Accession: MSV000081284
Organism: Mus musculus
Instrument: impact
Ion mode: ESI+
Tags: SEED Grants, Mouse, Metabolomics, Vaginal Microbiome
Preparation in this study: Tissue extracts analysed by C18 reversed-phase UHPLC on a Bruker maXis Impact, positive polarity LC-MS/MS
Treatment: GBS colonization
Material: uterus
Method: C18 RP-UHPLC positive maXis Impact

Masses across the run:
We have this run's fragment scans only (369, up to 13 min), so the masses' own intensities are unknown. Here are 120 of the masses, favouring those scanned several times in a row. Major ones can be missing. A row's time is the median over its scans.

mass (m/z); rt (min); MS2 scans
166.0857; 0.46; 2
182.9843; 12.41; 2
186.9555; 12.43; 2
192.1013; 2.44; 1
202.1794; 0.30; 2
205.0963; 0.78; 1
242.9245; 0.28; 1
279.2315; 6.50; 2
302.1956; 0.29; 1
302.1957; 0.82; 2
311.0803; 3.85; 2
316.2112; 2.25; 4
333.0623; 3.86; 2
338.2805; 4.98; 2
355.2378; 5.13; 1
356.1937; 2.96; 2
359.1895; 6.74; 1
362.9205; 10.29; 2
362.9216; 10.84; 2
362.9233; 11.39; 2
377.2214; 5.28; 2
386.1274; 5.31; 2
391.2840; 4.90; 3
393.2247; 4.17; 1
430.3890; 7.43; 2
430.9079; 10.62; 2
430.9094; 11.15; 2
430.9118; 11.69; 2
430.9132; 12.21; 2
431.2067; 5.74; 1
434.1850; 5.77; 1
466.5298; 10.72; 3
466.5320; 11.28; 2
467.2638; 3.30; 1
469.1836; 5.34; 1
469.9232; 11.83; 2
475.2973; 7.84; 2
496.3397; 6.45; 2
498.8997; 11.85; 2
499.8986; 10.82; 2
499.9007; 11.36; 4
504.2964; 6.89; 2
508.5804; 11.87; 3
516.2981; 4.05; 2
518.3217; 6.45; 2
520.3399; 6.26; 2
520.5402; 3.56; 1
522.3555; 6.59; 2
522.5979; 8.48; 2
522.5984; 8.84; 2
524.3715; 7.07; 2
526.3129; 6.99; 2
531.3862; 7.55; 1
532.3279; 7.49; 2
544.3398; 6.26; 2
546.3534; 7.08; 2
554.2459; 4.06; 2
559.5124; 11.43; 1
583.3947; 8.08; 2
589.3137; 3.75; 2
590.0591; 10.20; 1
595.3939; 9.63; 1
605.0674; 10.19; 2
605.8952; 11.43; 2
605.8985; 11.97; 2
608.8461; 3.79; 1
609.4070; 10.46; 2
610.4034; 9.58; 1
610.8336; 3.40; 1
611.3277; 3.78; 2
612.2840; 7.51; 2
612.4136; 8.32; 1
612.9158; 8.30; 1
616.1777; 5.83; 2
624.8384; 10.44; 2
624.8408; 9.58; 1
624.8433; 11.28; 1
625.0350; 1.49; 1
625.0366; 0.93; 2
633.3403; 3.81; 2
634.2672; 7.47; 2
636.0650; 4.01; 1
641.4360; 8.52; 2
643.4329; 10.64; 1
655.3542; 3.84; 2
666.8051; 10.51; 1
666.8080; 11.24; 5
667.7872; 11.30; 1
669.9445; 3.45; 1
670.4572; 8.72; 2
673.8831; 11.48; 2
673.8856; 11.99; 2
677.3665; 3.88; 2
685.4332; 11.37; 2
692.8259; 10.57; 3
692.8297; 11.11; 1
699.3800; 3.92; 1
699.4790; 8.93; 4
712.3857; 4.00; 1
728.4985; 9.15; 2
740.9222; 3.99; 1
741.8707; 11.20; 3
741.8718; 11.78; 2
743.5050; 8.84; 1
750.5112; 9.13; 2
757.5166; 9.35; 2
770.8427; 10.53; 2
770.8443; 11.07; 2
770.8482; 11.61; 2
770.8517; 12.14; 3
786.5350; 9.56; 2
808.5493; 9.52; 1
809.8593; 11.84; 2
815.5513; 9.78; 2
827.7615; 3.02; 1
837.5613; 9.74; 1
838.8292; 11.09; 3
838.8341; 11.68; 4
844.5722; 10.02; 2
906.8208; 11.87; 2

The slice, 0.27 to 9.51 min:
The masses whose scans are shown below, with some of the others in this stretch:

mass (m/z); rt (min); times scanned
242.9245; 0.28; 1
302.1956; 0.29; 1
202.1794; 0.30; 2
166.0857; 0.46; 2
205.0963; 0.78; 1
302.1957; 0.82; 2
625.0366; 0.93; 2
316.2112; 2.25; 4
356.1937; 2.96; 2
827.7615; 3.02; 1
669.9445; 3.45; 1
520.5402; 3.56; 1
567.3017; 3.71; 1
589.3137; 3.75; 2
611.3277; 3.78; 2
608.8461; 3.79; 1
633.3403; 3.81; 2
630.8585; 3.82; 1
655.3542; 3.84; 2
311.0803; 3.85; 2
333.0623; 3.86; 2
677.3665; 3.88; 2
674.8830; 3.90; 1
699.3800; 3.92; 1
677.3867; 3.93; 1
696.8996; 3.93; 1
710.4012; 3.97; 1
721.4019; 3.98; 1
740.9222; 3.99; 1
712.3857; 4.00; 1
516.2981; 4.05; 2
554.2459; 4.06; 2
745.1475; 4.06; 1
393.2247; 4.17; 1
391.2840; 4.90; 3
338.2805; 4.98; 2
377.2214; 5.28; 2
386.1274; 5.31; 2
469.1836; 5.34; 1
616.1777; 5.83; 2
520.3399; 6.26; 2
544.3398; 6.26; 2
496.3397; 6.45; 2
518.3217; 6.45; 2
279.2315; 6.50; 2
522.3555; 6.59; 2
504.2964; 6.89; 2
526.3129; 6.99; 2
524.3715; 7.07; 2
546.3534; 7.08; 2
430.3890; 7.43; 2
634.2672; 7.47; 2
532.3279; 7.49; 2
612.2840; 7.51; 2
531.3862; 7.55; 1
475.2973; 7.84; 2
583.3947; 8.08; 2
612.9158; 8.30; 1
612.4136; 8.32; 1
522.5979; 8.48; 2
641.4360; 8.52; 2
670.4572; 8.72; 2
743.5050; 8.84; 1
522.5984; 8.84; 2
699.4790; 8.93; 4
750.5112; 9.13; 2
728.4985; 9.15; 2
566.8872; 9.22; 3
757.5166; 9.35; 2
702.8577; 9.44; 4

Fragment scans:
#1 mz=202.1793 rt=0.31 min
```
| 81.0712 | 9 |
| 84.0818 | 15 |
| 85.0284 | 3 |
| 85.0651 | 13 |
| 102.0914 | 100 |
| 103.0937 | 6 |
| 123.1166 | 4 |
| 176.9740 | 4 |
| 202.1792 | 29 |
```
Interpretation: [M+H]+ of 4-Hydroxy-1-(2-hydroxyethyl)-2,2,6,6-tetramethylpiperidine (C11H23NO2); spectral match. CC1(C)CC(O)CC(C)(C)N1CCO.
Peaks: 84.0818 C5H10N+ tetrahydropyridinium (piperidine type); 85.0651 C5H9O+; 102.0914 C5H12NO+; 123.1166 C9H15+; 202.1792 C11H24NO2+ precursor

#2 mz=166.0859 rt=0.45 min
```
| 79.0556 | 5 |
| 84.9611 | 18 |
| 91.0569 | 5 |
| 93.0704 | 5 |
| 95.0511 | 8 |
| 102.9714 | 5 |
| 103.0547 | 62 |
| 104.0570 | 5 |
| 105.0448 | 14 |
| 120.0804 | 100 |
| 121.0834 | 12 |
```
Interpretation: [M+H]+, C9H11NO2, NC(Cc1ccccc1)C(=O)O, Phenylalanine [level 2].
Peaks: 93.0704 C7H9+ from *Cc1ccccc1; 103.0547 C8H7+ (loss of CH5NO2); 120.0804 C8H10N+ phenylalanine immonium

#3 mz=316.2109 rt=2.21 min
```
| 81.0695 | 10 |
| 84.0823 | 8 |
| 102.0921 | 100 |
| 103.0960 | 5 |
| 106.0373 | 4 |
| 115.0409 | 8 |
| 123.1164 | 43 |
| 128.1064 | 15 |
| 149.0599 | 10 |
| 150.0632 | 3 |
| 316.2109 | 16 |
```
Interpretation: Likely formula C16H29NO5 ([M+H]+, ion C16H30NO5+).
Possible structures for C16H29NO5 [M+H]+ (probability): COC(=O)CCC(=O)OCCN1C(C)(C)CC(O)CC1(C)C (0.11); CC1(C)CC(OC(=O)CCCC(=O)O)CC(C)(C)N1CCO (in silico) (0.03); COC(=O)CCC(=O)OC1CC(C)(C)N(CCO)C(C)(C)C1 (in silico) (0.03); not listed (0.83)
Peaks: 81.0695 C6H9+; 102.0921 C5H12NO+; 123.1164 C9H15+; 128.1064 C7H14NO+; 149.0599 C9H9O2+; 316.2109 C16H30NO5+ precursor

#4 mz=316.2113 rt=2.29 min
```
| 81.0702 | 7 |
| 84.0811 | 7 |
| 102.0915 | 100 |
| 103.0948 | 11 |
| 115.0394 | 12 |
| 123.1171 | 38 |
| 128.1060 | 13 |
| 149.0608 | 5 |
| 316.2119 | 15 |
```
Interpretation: Likely formula C16H29NO5 ([M+H]+, ion C16H30NO5+). Likely class: Fatty Acyls.
Possible structures for C16H29NO5 [M+H]+ (probability): COC(=O)CCC(=O)OCCN1C(C)(C)CC(O)CC1(C)C (0.11); CC1(C)CC(OC(=O)CCCC(=O)O)CC(C)(C)N1CCO (in silico) (0.03); COC(=O)CCC(=O)OC1CC(C)(C)N(CCO)C(C)(C)C1 (in silico) (0.03); not listed (0.83)
Peaks: 81.0702 C6H9+; 84.0811 C5H10N+; 102.0915 C5H12NO+; 115.0394 C5H7O3+; 123.1171 C9H15+; 128.1060 C7H14NO+; 316.2119 C16H30NO5+ precursor

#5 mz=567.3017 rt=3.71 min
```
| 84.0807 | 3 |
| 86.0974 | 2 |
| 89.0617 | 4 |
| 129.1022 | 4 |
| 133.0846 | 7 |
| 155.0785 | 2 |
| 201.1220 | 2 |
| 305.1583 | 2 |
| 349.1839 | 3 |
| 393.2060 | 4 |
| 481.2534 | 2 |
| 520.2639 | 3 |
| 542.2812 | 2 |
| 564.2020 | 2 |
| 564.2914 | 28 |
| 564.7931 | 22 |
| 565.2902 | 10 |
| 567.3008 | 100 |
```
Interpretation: Fragments with one fitting formula: 86.0974 C5H12N+, 84.0807 C5H10N+.

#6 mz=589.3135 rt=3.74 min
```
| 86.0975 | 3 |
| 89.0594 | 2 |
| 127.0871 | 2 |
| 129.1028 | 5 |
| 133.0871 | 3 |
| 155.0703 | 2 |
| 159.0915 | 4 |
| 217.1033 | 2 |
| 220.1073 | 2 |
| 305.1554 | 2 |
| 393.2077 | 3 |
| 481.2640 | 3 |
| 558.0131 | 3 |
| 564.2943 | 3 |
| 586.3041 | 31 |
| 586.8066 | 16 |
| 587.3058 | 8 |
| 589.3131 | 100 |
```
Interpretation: Fragments with one fitting formula: 159.0915 C10H11N2+, 129.1028 C6H13N2O+, 127.0871 C6H11N2O+, 89.0594 C4H9O2+, 86.0975 C5H12N+.

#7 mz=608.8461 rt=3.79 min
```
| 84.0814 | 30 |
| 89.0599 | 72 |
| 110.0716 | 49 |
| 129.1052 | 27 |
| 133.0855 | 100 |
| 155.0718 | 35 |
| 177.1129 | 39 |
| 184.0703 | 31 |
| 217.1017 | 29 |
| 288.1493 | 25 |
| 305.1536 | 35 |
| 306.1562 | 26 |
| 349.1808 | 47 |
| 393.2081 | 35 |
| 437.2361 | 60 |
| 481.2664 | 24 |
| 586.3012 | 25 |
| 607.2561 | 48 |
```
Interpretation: Fragments with one fitting formula: 89.0599 C4H9O2+, 84.0814 C5H10N+.

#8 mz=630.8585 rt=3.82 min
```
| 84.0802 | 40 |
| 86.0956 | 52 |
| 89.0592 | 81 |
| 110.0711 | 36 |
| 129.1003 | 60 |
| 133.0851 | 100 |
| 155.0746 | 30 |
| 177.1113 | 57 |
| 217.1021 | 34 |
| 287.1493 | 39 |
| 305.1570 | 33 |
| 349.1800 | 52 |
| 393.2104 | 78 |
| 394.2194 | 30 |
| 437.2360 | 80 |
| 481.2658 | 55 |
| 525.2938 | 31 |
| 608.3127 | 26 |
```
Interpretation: Fragments with one fitting formula: 89.0592 C4H9O2+, 86.0956 C5H12N+, 84.0802 C5H10N+.

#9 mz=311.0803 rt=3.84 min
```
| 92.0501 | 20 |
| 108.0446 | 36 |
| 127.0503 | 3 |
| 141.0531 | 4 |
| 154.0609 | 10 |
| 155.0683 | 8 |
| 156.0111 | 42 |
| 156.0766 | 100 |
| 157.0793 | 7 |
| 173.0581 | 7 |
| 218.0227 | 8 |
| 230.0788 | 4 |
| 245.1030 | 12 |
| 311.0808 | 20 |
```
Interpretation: Ion formula C12H15N4O4S+; adduct and structure open. Likely class: Benzene and substituted derivatives.
Peaks: 92.0501 C6H6N+; 108.0446 C6H6NO+; 154.0609 C6H8N3O2+; 156.0111 C6H6NO2S+; 156.0766 C6H10N3O2+; 218.0227 C6H8N3O4S+ (loss of C6H7N); 245.1030 C12H13N4O2+ (loss of H2O2S); 311.0808 C12H15N4O4S+ precursor

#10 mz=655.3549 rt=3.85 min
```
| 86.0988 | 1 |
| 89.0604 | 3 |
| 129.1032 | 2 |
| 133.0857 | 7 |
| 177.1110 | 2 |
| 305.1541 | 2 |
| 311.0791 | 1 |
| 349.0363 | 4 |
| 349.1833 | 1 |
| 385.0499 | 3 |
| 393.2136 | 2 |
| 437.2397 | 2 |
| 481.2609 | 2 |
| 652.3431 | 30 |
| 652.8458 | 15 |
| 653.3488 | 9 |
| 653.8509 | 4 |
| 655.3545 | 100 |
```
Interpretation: Fragments with one fitting formula: 129.1032 C6H13N2O+, 89.0604 C4H9O2+.

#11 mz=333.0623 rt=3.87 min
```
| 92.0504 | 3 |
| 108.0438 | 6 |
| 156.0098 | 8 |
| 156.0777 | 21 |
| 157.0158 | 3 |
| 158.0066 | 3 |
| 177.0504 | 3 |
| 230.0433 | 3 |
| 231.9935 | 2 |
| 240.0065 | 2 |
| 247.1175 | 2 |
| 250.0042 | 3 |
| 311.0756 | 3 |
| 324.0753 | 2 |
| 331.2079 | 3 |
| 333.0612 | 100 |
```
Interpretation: Likely Sulfadimethoxine, COc1cc(NS(=O)(=O)c2ccc(N)cc2)nc(OC)n1 or a close isomer (C12H14N4O4S, [M+Na]+).
Possible structures for C12H14N4O4S [M+Na]+ (probability): Sulfadimethoxine, COc1cc(NS(=O)(=O)c2ccc(N)cc2)nc(OC)n1 (0.35); Sulfadoxine, COc1ncnc(NS(=O)(=O)c2ccc(N)cc2)c1OC (0.04); not listed (0.61)
Peaks: 92.0504 C6H6N+; 108.0438 C6H6NO+; 177.0504 C6H8N3NaO2+•; 333.0612 C12H14N4NaO4S+ precursor

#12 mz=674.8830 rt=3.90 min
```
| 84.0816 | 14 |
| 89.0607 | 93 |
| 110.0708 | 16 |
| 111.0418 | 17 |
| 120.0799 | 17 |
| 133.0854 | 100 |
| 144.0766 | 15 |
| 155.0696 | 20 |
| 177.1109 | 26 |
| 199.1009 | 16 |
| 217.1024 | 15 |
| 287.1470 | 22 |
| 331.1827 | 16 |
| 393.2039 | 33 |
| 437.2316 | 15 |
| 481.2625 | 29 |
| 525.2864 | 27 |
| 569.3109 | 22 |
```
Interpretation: Fragments with one fitting formula: 89.0607 C4H9O2+, 84.0816 C5H10N+.

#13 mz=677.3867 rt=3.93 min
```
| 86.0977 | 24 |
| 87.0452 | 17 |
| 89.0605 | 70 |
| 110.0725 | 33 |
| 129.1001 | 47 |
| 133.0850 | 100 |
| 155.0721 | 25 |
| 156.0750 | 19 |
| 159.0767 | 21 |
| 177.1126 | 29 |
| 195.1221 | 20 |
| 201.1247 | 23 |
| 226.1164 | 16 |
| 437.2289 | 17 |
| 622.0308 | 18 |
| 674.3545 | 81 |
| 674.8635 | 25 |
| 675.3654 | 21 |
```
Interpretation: Fragments with one fitting formula: 89.0605 C4H9O2+.

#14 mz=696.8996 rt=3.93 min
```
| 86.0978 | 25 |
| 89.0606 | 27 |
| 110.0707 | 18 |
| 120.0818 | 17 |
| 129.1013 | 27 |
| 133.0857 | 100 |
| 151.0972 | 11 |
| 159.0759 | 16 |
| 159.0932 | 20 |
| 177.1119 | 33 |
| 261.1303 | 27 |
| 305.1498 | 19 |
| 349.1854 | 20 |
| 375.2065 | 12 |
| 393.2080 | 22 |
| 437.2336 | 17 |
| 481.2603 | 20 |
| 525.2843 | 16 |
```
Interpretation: Fragments with one fitting formula: 159.0759 C6H11N2O3+, 120.0818 C8H10N+, 89.0606 C4H9O2+.

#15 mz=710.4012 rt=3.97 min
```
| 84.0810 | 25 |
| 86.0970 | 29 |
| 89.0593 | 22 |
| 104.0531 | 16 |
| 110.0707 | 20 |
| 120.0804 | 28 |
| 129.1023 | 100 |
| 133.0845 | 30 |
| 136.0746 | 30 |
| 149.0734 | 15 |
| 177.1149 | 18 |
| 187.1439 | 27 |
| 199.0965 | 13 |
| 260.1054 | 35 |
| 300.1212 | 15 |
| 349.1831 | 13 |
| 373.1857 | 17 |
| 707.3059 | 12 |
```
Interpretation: Fragments with one fitting formula: 120.0804 C8H10N+, 89.0593 C4H9O2+, 86.0970 C5H12N+, 84.0810 C5H10N+.

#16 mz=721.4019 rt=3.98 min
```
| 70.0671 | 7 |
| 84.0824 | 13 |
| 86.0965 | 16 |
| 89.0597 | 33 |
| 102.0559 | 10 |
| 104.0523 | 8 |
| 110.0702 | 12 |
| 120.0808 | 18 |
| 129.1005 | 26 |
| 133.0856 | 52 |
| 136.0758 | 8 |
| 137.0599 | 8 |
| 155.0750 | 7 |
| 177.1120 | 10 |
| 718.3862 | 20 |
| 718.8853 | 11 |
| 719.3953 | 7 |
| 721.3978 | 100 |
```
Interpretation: Fragments with one fitting formula: 120.0808 C8H10N+, 102.0559 C4H8NO2+, 89.0597 C4H9O2+, 86.0965 C5H12N+.

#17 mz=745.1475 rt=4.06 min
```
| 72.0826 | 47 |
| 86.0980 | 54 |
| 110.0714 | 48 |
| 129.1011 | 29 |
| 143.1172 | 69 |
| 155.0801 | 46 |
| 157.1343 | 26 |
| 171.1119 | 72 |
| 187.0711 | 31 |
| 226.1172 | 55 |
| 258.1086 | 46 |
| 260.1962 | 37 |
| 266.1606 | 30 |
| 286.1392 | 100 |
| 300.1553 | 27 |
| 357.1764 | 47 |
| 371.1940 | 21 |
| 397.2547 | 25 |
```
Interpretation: Fragments with one fitting formula: 157.1343 C8H17N2O+.

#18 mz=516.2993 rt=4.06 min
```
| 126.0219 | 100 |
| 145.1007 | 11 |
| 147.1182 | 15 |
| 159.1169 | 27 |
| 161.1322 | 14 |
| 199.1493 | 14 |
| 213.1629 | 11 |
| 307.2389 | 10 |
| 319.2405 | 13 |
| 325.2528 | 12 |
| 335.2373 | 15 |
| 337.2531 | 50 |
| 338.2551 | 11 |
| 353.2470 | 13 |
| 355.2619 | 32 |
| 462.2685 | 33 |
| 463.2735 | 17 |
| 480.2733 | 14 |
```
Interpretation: [M+H]+ of C26H45NO7S. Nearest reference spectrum taurohyocholic acid, CC(CCC(=O)NCCS(=O)(=O)O)C1CCC2C3C(O)C(O)C4CC(O)CCC4(C)C3CCC12C; the fit is partial, so an isomer is as likely.
Peaks: 126.0219 C2H8NO3S+; 145.1007 C11H13+; 159.1169 C12H15+; 161.1322 C12H17+; 199.1493 C15H19+; 213.1629 C16H21+; 319.2405 C24H31+; 337.2531 C24H33O+; 355.2619 C24H35O2+; 462.2685 C26H40NO4S+ (loss of 3 H2O); 463.2735 C23H43O7S+ (loss of C3H3N)

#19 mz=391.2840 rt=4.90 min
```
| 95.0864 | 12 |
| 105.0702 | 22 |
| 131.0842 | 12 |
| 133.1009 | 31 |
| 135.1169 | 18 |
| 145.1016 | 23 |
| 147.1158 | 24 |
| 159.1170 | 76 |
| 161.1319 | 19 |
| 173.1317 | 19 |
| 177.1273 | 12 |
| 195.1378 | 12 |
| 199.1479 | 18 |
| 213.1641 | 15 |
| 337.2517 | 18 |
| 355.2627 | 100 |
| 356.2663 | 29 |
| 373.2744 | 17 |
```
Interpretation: Likely formula C24H38O4 ([M+H]+, ion C24H39O4+).
Possible structures for C24H38O4 [M+H]+ (probability): CC(CCC(=O)O)C1CCC2C3CC(=O)C4CC(O)CCC4(C)C3CCC12C (0.09); 3beta,7beta-Dihydroxychol-5-en-24-oic Acid, CC(CCC(=O)O)C1CCC2C3C(O)C=C4CC(O)CCC4(C)C3CCC12C (0.05); not listed (0.86)
Peaks: 95.0864 C7H11+; 105.0702 C8H9+; 131.0842 C10H11+; 133.1009 C10H13+; 135.1169 C10H15+; 145.1016 C11H13+; 147.1158 C11H15+; 159.1170 C12H15+; 161.1319 C12H17+; 173.1317 C13H17+; 177.1273 C12H17O+; 195.1378 C12H19O2+; 199.1479 C15H19+; 213.1641 C16H21+; 337.2517 C24H33O+ (loss of 3 H2O); 355.2627 C24H35O2+ (loss of 2 H2O); 373.2744 C24H37O3+ (loss of H2O)

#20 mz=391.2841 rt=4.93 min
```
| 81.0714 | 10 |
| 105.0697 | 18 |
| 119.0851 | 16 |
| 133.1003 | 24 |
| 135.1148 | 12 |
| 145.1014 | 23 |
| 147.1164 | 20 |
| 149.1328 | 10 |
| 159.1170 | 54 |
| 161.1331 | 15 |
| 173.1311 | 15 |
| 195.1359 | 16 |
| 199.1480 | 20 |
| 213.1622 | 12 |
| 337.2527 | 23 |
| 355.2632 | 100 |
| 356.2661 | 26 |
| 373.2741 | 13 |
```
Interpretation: Likely formula C24H38O4 ([M+H]+, ion C24H39O4+).
Possible structures for C24H38O4 [M+H]+ (probability): 3beta,6beta-Dihydroxychol-4-en-24-oic Acid, CC(CCC(=O)O)C1CCC2C3CC(O)C4=CC(O)CCC4(C)C3CCC12C (0.06); 3beta,7beta-Dihydroxychol-5-en-24-oic Acid, CC(CCC(=O)O)C1CCC2C3C(O)C=C4CC(O)CCC4(C)C3CCC12C (0.06); not listed (0.88)
Peaks: 105.0697 C8H9+; 119.0851 C9H11+; 133.1003 C10H13+; 145.1014 C11H13+; 147.1164 C11H15+; 149.1328 C11H17+; 159.1170 C12H15+; 161.1331 C12H17+; 173.1311 C13H17+; 199.1480 C15H19+; 213.1622 C16H21+; 337.2527 C24H33O+ (loss of 3 H2O); 355.2632 C24H35O2+ (loss of 2 H2O); 373.2741 C24H37O3+ (loss of H2O)

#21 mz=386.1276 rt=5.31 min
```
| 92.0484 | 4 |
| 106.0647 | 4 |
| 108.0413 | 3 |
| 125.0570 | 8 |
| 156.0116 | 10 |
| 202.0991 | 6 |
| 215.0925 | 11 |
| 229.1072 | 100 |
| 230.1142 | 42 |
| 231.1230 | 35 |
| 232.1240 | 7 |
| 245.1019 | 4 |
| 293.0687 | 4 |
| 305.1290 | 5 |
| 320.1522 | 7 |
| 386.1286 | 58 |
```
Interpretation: Likely formula C18H19N5O3S ([M+H]+, ion C18H20N5O3S+). Likely class: Benzene and substituted derivatives.
Possible structures for C18H19N5O3S [M+H]+ (probability): Nc1ccc(S(=O)(=O)Nc2nc3ccccc3nc2N2CCOCC2)cc1 (0.11); not listed (0.89)
Peaks: 156.0116 C6H6NO2S+; 215.0925 C11H11N4O+; 229.1072 C12H13N4O+; 231.1230 C12H15N4O+; 245.1019 C12H13N4O2+; 320.1522 C18H18N5O+ (loss of H2O2S); 386.1286 C18H20N5O3S+ precursor

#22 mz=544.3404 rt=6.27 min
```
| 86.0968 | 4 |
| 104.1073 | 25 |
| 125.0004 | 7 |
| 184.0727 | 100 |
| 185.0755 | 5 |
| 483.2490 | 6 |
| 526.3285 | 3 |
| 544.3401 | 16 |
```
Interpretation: [M+H]+ of LPC 20:4, C28H50NO7P (rule-based lipid annotation).
Peaks: 86.0968 C5H12N+; 104.1073 C5H14NO+; 125.0004 C2H6O4P+; 184.0727 C5H15NO4P+; 544.3401 C28H51NO7P+ precursor

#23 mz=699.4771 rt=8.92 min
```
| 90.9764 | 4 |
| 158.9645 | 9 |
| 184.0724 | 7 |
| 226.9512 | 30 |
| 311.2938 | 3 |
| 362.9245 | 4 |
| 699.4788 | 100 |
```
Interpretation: Best ion formula, uncertain: C38H69NO8P+. What was isolated is the M+1 isotope of that ion.

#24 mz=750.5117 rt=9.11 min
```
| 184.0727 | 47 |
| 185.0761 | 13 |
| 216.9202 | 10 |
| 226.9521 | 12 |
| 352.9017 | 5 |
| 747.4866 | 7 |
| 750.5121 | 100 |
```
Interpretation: Probably PC 34:6, C42H72NO8P, as [M+H]+. A better scan would help confirm this.
Peaks: 184.0727 C5H15NO4P+; 750.5121 C42H73NO8P+ precursor

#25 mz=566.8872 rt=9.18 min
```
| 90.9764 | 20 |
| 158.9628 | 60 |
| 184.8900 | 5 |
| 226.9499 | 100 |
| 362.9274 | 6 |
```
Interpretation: Reads as salt cluster ion.

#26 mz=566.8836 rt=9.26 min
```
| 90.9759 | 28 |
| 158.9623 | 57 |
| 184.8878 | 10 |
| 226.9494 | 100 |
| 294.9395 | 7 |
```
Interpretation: Reads as inorganic or metal-containing ion.

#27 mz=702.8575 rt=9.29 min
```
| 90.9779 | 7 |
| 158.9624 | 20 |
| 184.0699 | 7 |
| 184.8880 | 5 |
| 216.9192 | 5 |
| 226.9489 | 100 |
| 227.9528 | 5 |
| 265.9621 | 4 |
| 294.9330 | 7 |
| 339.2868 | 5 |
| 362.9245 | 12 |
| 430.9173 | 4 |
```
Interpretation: Probably not a sample metabolite as such: salt cluster ion, C7H14O21P2Na9+.

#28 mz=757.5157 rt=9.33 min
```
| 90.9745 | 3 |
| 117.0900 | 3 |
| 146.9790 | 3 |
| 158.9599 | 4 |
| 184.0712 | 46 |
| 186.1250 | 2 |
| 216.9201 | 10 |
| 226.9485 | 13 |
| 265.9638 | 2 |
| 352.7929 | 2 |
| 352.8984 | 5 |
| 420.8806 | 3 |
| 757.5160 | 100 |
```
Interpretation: Best ion formula, uncertain: C40H74N2O9P+. A better scan would help confirm this.

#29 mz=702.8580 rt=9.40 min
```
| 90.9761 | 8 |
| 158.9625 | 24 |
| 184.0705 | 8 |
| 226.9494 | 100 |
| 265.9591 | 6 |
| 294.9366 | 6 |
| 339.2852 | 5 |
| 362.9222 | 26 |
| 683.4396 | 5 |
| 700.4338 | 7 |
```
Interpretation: Probably not a sample metabolite as such: salt cluster ion, C7H14O21P2Na9+.

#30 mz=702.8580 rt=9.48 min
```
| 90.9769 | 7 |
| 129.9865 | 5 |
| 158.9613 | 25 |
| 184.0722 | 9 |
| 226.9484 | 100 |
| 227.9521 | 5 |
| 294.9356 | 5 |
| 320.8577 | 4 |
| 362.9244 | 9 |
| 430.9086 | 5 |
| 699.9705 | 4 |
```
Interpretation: Probably not a sample metabolite as such: salt cluster ion, C7H14O21P2Na9+.

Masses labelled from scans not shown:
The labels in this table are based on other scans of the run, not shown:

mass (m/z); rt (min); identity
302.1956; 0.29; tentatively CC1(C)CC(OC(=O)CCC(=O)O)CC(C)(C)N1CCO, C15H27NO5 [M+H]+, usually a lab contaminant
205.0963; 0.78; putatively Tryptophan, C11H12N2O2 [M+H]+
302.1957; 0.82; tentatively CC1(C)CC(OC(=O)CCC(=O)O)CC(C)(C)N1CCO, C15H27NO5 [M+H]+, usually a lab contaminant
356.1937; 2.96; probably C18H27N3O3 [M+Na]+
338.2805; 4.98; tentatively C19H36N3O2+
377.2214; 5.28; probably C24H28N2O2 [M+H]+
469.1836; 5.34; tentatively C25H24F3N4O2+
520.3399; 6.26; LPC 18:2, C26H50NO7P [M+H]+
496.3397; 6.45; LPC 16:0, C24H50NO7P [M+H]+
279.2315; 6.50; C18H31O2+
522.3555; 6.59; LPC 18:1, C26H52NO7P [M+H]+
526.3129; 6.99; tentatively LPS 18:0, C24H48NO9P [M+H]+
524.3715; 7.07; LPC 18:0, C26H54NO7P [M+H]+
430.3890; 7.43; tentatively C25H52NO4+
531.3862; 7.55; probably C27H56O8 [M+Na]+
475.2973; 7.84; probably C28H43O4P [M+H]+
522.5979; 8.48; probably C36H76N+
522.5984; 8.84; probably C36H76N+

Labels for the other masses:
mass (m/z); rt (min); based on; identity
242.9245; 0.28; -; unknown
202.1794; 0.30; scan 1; putatively 4-Hydroxy-1-(2-hydroxyethyl)-2,2,6,6-tetramethylpiperidine, C11H23NO2 [M+H]+, usually a lab contaminant
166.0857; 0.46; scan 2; putatively Phenylalanine, C9H11NO2 [M+H]+
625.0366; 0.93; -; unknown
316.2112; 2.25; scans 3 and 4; probably C16H29NO5 [M+H]+
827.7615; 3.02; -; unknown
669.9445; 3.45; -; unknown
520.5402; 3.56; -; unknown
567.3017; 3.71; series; probably a PEG-type polymer or detergent, in a series with steps of C2H4O
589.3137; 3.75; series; probably a PEG-type polymer or detergent, in a series with steps of C2H4O
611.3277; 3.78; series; probably a PEG-type polymer or detergent, in a series with steps of C2H4O
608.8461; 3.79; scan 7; unknown
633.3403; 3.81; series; probably a PEG-type polymer or detergent, in a series with steps of C2H4O
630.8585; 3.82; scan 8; unknown
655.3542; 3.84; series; probably a PEG-type polymer or detergent, in a series with steps of C2H4O
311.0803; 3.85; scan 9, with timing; probably [M+H]+ of the molecule that gives 333.0623 (likely Sulfadimethoxine or an isomer), often an added standard
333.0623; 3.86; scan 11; likely Sulfadimethoxine or an isomer, C12H14N4O4S [M+Na]+, often an added standard
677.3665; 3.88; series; probably a PEG-type polymer or detergent, in a series with steps of C2H4O
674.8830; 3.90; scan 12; unknown
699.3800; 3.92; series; probably a PEG-type polymer or detergent, in a series with steps of C2H4O
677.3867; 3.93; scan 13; unknown
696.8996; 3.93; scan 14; unknown
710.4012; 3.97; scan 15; unknown
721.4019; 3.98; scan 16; unknown
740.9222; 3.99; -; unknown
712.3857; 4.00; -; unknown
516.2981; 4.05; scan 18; tentatively taurohyocholic acid or an isomer, C26H45NO7S [M+H]+
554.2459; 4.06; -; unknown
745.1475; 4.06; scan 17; unknown
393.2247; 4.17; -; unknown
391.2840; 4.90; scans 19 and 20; probably C24H38O4 [M+H]+
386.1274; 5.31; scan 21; probably C18H19N5O3S [M+H]+
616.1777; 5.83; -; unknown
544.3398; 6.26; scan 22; LPC 20:4, C28H50NO7P [M+H]+
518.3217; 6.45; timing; probably [M+Na]+ of the molecule that gives 496.3397 (LPC 16:0)
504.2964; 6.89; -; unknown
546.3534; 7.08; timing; probably [M+Na]+ of the molecule that gives 524.3715 (LPC 18:0)
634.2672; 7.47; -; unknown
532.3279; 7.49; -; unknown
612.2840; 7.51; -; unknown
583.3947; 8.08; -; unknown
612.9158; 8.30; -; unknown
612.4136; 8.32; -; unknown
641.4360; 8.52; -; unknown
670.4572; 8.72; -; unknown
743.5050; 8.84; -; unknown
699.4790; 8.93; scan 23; perhaps an isotope peak of C38H69NO8P+
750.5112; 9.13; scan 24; likely PC 34:6, C42H72NO8P [M+H]+
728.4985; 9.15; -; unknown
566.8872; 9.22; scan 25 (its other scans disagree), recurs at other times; probably a salt cluster ion (perhaps background, or a peak's tail)
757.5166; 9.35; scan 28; tentatively C40H74N2O9P+
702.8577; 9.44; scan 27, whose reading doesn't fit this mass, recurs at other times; unknown (perhaps background, or a peak's tail)

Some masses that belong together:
- At 3.86 min, 2 masses probably come from one molecule, likely Sulfadimethoxine or an isomer (C12H14N4O4S), often an added standard: 333.0623 [M+Na]+ and 311.0803 [M+H]+.
- At 6.45 min, 2 masses probably come from one molecule, LPC 16:0 (C24H50NO7P): 496.3397 [M+H]+ and 518.3217 [M+Na]+.
- At 7.07 min, 2 masses probably come from one molecule, LPC 18:0 (C26H54NO7P): 524.3715 [M+H]+ and 546.3534 [M+Na]+.